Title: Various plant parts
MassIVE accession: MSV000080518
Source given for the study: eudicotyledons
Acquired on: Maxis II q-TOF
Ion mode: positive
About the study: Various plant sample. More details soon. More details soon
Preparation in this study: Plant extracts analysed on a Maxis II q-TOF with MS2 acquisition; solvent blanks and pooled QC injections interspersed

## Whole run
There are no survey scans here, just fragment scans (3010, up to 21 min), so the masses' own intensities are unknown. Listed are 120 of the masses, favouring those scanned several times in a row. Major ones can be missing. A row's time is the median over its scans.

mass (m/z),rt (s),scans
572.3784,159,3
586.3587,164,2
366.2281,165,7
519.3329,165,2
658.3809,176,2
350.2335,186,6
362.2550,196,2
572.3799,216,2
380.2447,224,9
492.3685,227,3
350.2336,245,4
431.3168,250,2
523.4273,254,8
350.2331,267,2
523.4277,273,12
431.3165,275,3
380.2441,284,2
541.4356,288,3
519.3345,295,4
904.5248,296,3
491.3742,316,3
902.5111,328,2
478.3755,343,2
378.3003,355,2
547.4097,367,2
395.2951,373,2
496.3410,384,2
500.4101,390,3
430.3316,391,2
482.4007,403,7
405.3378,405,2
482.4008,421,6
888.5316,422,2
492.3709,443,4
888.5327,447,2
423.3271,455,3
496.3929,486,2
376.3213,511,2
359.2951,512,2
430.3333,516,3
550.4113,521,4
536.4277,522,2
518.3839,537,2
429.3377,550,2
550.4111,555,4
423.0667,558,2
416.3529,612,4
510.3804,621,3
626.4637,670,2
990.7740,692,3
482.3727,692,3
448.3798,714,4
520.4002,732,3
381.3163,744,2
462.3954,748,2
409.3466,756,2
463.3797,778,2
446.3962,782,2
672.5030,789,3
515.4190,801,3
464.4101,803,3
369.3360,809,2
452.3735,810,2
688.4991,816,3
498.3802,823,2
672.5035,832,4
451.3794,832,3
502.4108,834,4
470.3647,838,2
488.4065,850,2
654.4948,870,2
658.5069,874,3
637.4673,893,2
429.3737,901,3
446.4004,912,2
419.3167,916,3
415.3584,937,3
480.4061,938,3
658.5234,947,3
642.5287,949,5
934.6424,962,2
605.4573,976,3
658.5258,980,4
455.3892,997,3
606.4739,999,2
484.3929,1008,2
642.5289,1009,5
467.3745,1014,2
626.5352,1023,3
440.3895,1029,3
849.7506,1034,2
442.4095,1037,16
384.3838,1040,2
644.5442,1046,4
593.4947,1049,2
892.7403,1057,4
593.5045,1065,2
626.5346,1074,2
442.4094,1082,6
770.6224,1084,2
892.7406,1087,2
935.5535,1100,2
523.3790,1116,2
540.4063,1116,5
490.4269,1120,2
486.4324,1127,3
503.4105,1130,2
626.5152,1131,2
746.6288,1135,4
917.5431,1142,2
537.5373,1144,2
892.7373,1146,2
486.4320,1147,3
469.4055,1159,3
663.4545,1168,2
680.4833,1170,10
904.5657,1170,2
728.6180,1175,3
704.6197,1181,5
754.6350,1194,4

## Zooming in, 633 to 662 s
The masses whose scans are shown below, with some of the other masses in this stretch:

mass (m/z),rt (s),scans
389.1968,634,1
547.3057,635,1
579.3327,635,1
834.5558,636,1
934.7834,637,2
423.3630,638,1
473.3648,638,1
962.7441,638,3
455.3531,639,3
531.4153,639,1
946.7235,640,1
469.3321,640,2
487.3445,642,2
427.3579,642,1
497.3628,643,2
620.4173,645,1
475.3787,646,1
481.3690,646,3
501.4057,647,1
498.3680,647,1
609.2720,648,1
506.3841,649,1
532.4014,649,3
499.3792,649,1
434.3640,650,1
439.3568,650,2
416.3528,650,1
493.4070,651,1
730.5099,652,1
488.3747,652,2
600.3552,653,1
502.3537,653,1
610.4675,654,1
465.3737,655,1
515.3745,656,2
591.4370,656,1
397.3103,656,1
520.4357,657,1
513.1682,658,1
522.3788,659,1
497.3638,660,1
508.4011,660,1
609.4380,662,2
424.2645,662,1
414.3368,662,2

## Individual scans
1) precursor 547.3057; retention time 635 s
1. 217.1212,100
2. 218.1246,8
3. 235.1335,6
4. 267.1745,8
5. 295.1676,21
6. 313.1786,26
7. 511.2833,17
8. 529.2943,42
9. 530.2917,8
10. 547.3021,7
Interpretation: Tentative composition C34H43O6+.
Assigned peaks:
547.3021 C34H43O6+ (precursor)
529.2943 C34H41O5+ (loss of H2O)
511.2833 C34H39O4+ (loss of 2 H2O)
313.1786 C20H25O3+
295.1676 C20H23O2+
267.1745 C19H23O+
235.1335 C14H19O3+
217.1212 C14H17O2+

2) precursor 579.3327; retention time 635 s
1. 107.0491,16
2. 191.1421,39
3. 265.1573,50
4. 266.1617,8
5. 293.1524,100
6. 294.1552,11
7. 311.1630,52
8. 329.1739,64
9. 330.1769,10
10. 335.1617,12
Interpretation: Tentative composition C35H47O7+.
Assigned peaks:
329.1739 C20H25O4+
311.1630 C20H23O3+
293.1524 C20H21O2+
265.1573 C19H21O+
191.1421 C13H19O+
107.0491 C7H7O+

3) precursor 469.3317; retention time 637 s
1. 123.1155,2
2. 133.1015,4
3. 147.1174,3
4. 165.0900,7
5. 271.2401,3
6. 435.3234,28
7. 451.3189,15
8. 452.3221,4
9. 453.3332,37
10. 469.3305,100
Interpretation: The ion is C30H45O4+. A better scan would help confirm this.

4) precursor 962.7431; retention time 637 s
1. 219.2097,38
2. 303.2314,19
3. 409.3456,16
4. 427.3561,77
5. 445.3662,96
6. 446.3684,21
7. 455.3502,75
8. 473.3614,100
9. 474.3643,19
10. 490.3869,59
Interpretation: Formula: undetermined. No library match.

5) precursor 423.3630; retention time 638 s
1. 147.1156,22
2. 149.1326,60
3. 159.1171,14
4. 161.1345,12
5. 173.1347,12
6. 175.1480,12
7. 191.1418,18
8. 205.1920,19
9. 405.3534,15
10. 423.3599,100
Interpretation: Tentative composition C30H47O+.
Assigned peaks:
423.3599 C30H47O+ (precursor)
405.3534 C30H45+ (loss of H2O)
159.1171 C12H15+

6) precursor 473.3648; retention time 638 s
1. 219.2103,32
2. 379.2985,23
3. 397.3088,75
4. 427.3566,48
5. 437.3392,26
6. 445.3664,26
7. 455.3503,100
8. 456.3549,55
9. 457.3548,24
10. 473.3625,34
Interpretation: C30H49O4+; most likely C30H48O4 as [M+H]+. No structure assigned.
Candidates for C30H48O4 [M+H]+, with the chance of each:
Wilfolic acid C, CC1C(=O)C(O)CC2C1(C)CCC1C2(C)CCC2(C)C3CC(C)(C(=O)O)CCC3(C)CCC12C 19%
something else 81%
Assigned peaks:
473.3625 C30H49O4+ (precursor)
455.3503 C30H47O3+ (loss of H2O)
445.3664 C29H49O3+ (loss of CO)
437.3392 C30H45O2+ (loss of 2 H2O)
427.3566 C29H47O2+ (loss of CH2O2)
397.3088 C27H41O2+ (loss of C3H8O2)
379.2985 C27H39O+
219.2103 C16H27+

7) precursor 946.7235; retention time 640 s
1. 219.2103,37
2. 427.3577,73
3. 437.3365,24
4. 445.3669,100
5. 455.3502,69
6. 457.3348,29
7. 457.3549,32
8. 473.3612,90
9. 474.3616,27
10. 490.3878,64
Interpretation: Formula: undetermined. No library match.

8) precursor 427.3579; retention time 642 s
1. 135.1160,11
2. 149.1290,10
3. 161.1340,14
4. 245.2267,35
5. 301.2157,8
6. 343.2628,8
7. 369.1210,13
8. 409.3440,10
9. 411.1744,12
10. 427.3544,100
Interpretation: The ion is C29H47O2+.

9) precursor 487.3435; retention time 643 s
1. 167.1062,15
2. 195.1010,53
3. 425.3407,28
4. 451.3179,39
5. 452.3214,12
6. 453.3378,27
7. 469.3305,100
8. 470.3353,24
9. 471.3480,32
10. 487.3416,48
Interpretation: C30H47O5+; most likely C30H46O5 as [M+H]+. No structure assigned.
Assigned peaks:
487.3416 C30H47O5+ (precursor)
469.3305 C30H45O4+ (loss of H2O)
425.3407 C29H45O2+ (loss of CH2O3)
195.1010 C11H15O3+
167.1062 C10H15O2+

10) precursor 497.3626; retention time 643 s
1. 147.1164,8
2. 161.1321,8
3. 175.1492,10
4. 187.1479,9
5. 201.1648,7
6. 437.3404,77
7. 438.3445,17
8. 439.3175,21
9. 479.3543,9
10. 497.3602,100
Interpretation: The ion is C32H49O4+. A better scan would help confirm this.
Assigned peaks:
497.3602 C32H49O4+ (precursor)
479.3543 C32H47O3+ (loss of H2O)
437.3404 C30H45O2+ (loss of C2H4O2)
201.1648 C15H21+
187.1479 C14H19+

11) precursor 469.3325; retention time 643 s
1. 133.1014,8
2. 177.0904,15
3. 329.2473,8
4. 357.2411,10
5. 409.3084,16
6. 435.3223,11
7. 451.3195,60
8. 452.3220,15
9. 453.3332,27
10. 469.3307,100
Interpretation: The ion is C30H45O4+.
Assigned peaks:
469.3307 C30H45O4+ (precursor)
451.3195 C30H43O3+ (loss of H2O)
409.3084 C28H41O2+ (loss of C2H4O2)
357.2411 C23H33O3+
329.2473 C22H33O2+
177.0904 C11H13O2+

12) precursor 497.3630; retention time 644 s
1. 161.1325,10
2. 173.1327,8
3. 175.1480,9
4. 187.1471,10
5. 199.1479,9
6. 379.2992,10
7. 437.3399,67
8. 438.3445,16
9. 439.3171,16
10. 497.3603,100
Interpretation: The ion is C32H49O4+.
Assigned peaks:
497.3603 C32H49O4+ (precursor)
437.3399 C30H45O2+ (loss of C2H4O2)
379.2992 C27H39O+
199.1479 C15H19+
187.1471 C14H19+
173.1327 C13H17+

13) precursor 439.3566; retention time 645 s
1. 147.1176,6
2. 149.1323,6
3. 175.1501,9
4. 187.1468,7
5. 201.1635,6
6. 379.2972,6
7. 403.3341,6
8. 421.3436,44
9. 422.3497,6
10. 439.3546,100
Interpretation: The ion is C30H47O2+.

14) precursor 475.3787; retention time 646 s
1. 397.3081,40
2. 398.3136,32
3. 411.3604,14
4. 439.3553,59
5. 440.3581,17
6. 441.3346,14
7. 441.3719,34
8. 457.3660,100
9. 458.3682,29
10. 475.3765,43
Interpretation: C30H51O4+; most likely C30H50O4 as [M+H]+. No structure assigned.
Assigned peaks:
475.3765 C30H51O4+ (precursor)
457.3660 C30H49O3+ (loss of H2O)
441.3346 C29H45O3+
439.3553 C30H47O2+ (loss of 2 H2O)
411.3604 C29H47O+ (loss of CH2O2 + H2O)
397.3081 C27H41O2+

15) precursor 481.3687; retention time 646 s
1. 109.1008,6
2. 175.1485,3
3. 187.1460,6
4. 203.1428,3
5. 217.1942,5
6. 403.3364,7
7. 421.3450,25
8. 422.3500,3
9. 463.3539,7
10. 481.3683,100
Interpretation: The ion is C32H49O3+.
Assigned peaks:
481.3683 C32H49O3+ (precursor)
421.3450 C30H45O+ (loss of C2H4O2)
403.3364 C30H43+ (loss of C2H6O3)
217.1942 C16H25+
203.1428 C14H19O+
109.1008 C8H13+

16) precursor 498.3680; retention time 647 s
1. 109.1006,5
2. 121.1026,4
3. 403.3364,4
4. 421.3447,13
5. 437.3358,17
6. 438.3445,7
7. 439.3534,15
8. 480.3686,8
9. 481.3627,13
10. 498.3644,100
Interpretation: Tentative composition C32H49O4+. What was isolated is the M+1 isotope of that ion.

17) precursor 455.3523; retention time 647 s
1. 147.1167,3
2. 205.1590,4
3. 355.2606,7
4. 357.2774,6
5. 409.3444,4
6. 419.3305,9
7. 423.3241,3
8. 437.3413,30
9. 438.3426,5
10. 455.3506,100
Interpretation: The ion is C30H47O3+.
Assigned peaks:
455.3506 C30H47O3+ (precursor)
437.3413 C30H45O2+ (loss of H2O)
423.3241 C29H43O2+ (loss of CH4O)
419.3305 C30H43O+ (loss of 2 H2O)
409.3444 C29H45O+ (loss of CH2O2)
357.2774 C24H37O2+ (loss of C6H10O)
205.1590 C14H21O+

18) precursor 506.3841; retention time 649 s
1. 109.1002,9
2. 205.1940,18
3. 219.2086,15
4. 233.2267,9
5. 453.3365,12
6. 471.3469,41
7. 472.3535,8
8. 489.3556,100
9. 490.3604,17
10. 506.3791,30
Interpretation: The ion is C30H52NO5+.
Assigned peaks:
506.3791 C30H52NO5+ (precursor)
489.3556 C30H49O5+ (loss of NH3)
471.3469 C30H47O4+ (loss of H2O + NH3)
453.3365 C30H45O3+ (loss of 2 H2O + NH3)
233.2267 C17H29+
205.1940 C15H25+
109.1002 C8H13+

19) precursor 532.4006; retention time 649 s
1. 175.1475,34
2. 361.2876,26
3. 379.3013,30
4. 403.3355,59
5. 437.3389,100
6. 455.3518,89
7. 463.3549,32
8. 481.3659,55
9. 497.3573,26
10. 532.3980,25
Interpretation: C32H54NO5+; most likely C32H50O5 as [M+NH4]+. No structure assigned.
Assigned peaks:
532.3980 C32H54NO5+ (precursor)
455.3518 C30H47O3+ (loss of C2H7NO2)
437.3389 C30H45O2+
403.3355 C30H43+

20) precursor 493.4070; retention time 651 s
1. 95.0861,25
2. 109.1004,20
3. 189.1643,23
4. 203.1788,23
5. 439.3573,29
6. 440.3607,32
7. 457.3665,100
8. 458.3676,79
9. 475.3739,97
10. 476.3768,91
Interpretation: Mass differences fit H2O + NH3 to 458.3676. By mass alone: 109.1004 C8H13+, 95.0861 C7H11+. Formula: undetermined. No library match.

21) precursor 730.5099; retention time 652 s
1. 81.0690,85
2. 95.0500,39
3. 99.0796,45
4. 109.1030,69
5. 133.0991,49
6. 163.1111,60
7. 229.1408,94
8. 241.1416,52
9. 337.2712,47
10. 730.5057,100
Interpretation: By mass alone: 95.0500 C6H7O+, 81.0690 C6H9+. Formula: undetermined. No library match.

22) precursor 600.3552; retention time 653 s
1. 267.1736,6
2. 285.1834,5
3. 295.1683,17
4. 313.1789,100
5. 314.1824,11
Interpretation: Tentative composition C34H50NO8+. Another ion of the same compound would help confirm this.
Assigned peaks:
313.1789 C20H25O3+
295.1683 C20H23O2+
285.1834 C19H25O2+
267.1736 C19H23O+

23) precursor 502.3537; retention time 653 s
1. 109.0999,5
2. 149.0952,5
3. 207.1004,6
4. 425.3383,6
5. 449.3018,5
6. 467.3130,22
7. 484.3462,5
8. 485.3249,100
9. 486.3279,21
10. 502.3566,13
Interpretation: C30H48NO5+; most likely C30H44O5 as [M+NH4]+. No structure assigned.
Assigned peaks:
502.3566 C30H48NO5+ (precursor)
485.3249 C30H45O5+ (loss of NH3)
467.3130 C30H43O4+ (loss of H2O + NH3)
207.1004 C12H15O3+
149.0952 C10H13O+

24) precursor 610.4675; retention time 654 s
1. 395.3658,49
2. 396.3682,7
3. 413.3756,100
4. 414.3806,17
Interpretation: C35H64NO7+; most likely C35H60O7 as [M+NH4]+. No structure assigned.
Assigned peaks:
413.3756 C29H49O+

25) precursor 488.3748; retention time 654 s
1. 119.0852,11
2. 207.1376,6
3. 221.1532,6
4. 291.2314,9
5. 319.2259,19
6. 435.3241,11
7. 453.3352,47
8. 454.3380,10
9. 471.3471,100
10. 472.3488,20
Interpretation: The ion is C30H50NO4+.
Assigned peaks:
471.3471 C30H47O4+ (loss of NH3)
453.3352 C30H45O3+ (loss of H2O + NH3)
435.3241 C30H43O2+ (loss of 2 H2O + NH3)
319.2259 C20H31O3+
291.2314 C19H31O2+
221.1532 C14H21O2+
207.1376 C13H19O2+
119.0852 C9H11+

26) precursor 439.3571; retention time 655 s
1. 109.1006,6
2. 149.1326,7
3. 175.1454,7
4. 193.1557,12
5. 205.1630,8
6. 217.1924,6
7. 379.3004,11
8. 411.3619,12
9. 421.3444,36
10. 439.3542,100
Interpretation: The ion is C30H47O2+.
Assigned peaks:
439.3542 C30H47O2+ (precursor)
421.3444 C30H45O+ (loss of H2O)
411.3619 C29H47O+ (loss of CO)
379.3004 C27H39O+ (loss of C3H8O)
109.1006 C8H13+

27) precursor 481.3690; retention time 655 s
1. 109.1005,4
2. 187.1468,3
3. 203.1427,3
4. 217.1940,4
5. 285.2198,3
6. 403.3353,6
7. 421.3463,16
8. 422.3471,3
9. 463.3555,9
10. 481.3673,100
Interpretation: The ion is C32H49O3+.
Assigned peaks:
481.3673 C32H49O3+ (precursor)
463.3555 C32H47O2+ (loss of H2O)
421.3463 C30H45O+ (loss of C2H4O2)
403.3353 C30H43+ (loss of C2H6O3)
285.2198 C20H29O+
217.1940 C16H25+
203.1427 C14H19O+
109.1005 C8H13+

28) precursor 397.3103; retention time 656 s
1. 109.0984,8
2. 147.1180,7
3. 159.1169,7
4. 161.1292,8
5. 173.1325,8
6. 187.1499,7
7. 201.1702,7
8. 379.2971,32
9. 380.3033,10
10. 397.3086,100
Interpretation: The ion is C27H41O2+.

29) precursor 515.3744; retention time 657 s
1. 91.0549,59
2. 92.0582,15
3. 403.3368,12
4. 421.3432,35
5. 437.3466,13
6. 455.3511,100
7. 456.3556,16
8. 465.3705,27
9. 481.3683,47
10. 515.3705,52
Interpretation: C32H51O5+; most likely C32H50O5 as [M+H]+. No structure assigned.
Assigned peaks:
515.3705 C32H51O5+ (precursor)
455.3511 C30H47O3+ (loss of C2H4O2)
403.3368 C30H43+
91.0549 C7H7+

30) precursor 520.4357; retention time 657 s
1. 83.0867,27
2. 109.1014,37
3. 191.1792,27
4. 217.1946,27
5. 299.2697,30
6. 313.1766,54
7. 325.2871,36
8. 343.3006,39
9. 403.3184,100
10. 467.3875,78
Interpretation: C32H58NO4+; most likely C32H54O4 as [M+NH4]+. No structure assigned.
Assigned peaks:
467.3875 C32H51O2+ (loss of 2 H2O + NH3)
403.3184 C26H43O3+
343.3006 C24H39O+
217.1946 C16H25+
191.1792 C14H23+
109.1014 C8H13+

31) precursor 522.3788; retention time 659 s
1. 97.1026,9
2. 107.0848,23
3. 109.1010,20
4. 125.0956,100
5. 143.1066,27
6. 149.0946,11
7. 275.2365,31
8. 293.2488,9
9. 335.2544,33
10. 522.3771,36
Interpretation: The ion is C30H52NO6+.
Assigned peaks:
522.3771 C30H52NO6+ (precursor)
293.2488 C19H33O2+
275.2365 C19H31O+
143.1066 C8H15O2+
125.0956 C8H13O+
109.1010 C8H13+
107.0848 C8H11+

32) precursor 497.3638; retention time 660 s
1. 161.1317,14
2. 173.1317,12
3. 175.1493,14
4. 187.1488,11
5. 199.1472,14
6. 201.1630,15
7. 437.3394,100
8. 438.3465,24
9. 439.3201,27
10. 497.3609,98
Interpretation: The ion is C32H49O4+.
Assigned peaks:
497.3609 C32H49O4+ (precursor)
439.3201 C29H43O3+ (loss of C3H6O)
437.3394 C30H45O2+ (loss of C2H4O2)
201.1630 C15H21+
199.1472 C15H19+
187.1488 C14H19+
173.1317 C13H17+

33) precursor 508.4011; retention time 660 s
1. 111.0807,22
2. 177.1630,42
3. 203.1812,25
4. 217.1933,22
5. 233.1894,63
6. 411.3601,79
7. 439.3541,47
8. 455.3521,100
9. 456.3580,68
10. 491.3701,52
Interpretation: C30H54NO5+; most likely C30H50O5 as [M+NH4]+. No structure assigned.
Assigned peaks:
456.3580 C30H48O3+•
455.3521 C30H47O3+ (loss of 2 H2O + NH3)
411.3601 C29H47O+
233.1894 C16H25O+
177.1630 C13H21+
111.0807 C7H11O+

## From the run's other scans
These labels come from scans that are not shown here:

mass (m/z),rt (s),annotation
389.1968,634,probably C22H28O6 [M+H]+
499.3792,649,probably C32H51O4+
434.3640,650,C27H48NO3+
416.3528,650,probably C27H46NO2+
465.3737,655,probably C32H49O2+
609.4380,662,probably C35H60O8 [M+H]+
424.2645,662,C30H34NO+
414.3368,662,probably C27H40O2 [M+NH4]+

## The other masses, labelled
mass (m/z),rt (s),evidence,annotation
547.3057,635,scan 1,tentatively C34H43O6+
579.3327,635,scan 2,tentatively C35H47O7+
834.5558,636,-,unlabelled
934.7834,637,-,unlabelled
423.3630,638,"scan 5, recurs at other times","tentatively C30H47O+ (perhaps background, or a peak's tail)"
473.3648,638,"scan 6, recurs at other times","probably C30H48O4 [M+H]+ (perhaps background, or a peak's tail)"
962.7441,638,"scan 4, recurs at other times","unlabelled (perhaps background, or a peak's tail)"
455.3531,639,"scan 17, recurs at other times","C30H47O3+ (perhaps background, or a peak's tail)"
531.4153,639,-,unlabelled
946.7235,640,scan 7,unlabelled
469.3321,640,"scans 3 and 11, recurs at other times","probably C30H45O4+ (perhaps background, or a peak's tail)"
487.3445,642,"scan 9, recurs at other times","probably C30H46O5 [M+H]+ (perhaps background, or a peak's tail)"
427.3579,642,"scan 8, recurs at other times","probably C29H47O2+ (perhaps background, or a peak's tail)"
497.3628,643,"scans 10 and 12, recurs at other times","probably C32H49O4+ (perhaps background, or a peak's tail)"
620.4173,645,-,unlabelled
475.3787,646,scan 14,probably C30H50O4 [M+H]+
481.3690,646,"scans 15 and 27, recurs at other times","C32H49O3+ (perhaps background, or a peak's tail)"
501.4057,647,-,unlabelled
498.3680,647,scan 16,perhaps an isotope peak of C32H49O4+
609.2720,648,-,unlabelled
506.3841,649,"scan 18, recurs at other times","C30H52NO5+ (perhaps background, or a peak's tail)"
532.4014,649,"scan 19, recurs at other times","probably C32H50O5 [M+NH4]+ (perhaps background, or a peak's tail)"
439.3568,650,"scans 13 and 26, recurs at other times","probably C30H47O2+ (perhaps background, or a peak's tail)"
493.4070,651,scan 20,unlabelled
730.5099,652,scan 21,unlabelled
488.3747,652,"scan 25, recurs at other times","C30H50NO4+ (perhaps background, or a peak's tail)"
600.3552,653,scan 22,tentatively C34H50NO8+
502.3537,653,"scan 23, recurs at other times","probably C30H44O5 [M+NH4]+ (perhaps background, or a peak's tail)"
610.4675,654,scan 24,probably C35H60O7 [M+NH4]+
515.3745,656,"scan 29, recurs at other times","probably C32H50O5 [M+H]+ (perhaps background, or a peak's tail)"
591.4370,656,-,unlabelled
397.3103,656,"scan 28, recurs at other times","probably C27H41O2+ (perhaps background, or a peak's tail)"
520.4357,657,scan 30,probably C32H54O4 [M+NH4]+
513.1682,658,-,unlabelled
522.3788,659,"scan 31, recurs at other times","C30H52NO6+ (perhaps background, or a peak's tail)"
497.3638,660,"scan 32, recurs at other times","C32H49O4+ (perhaps background, or a peak's tail)"
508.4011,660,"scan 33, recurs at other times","probably C30H50O5 [M+NH4]+ (perhaps background, or a peak's tail)"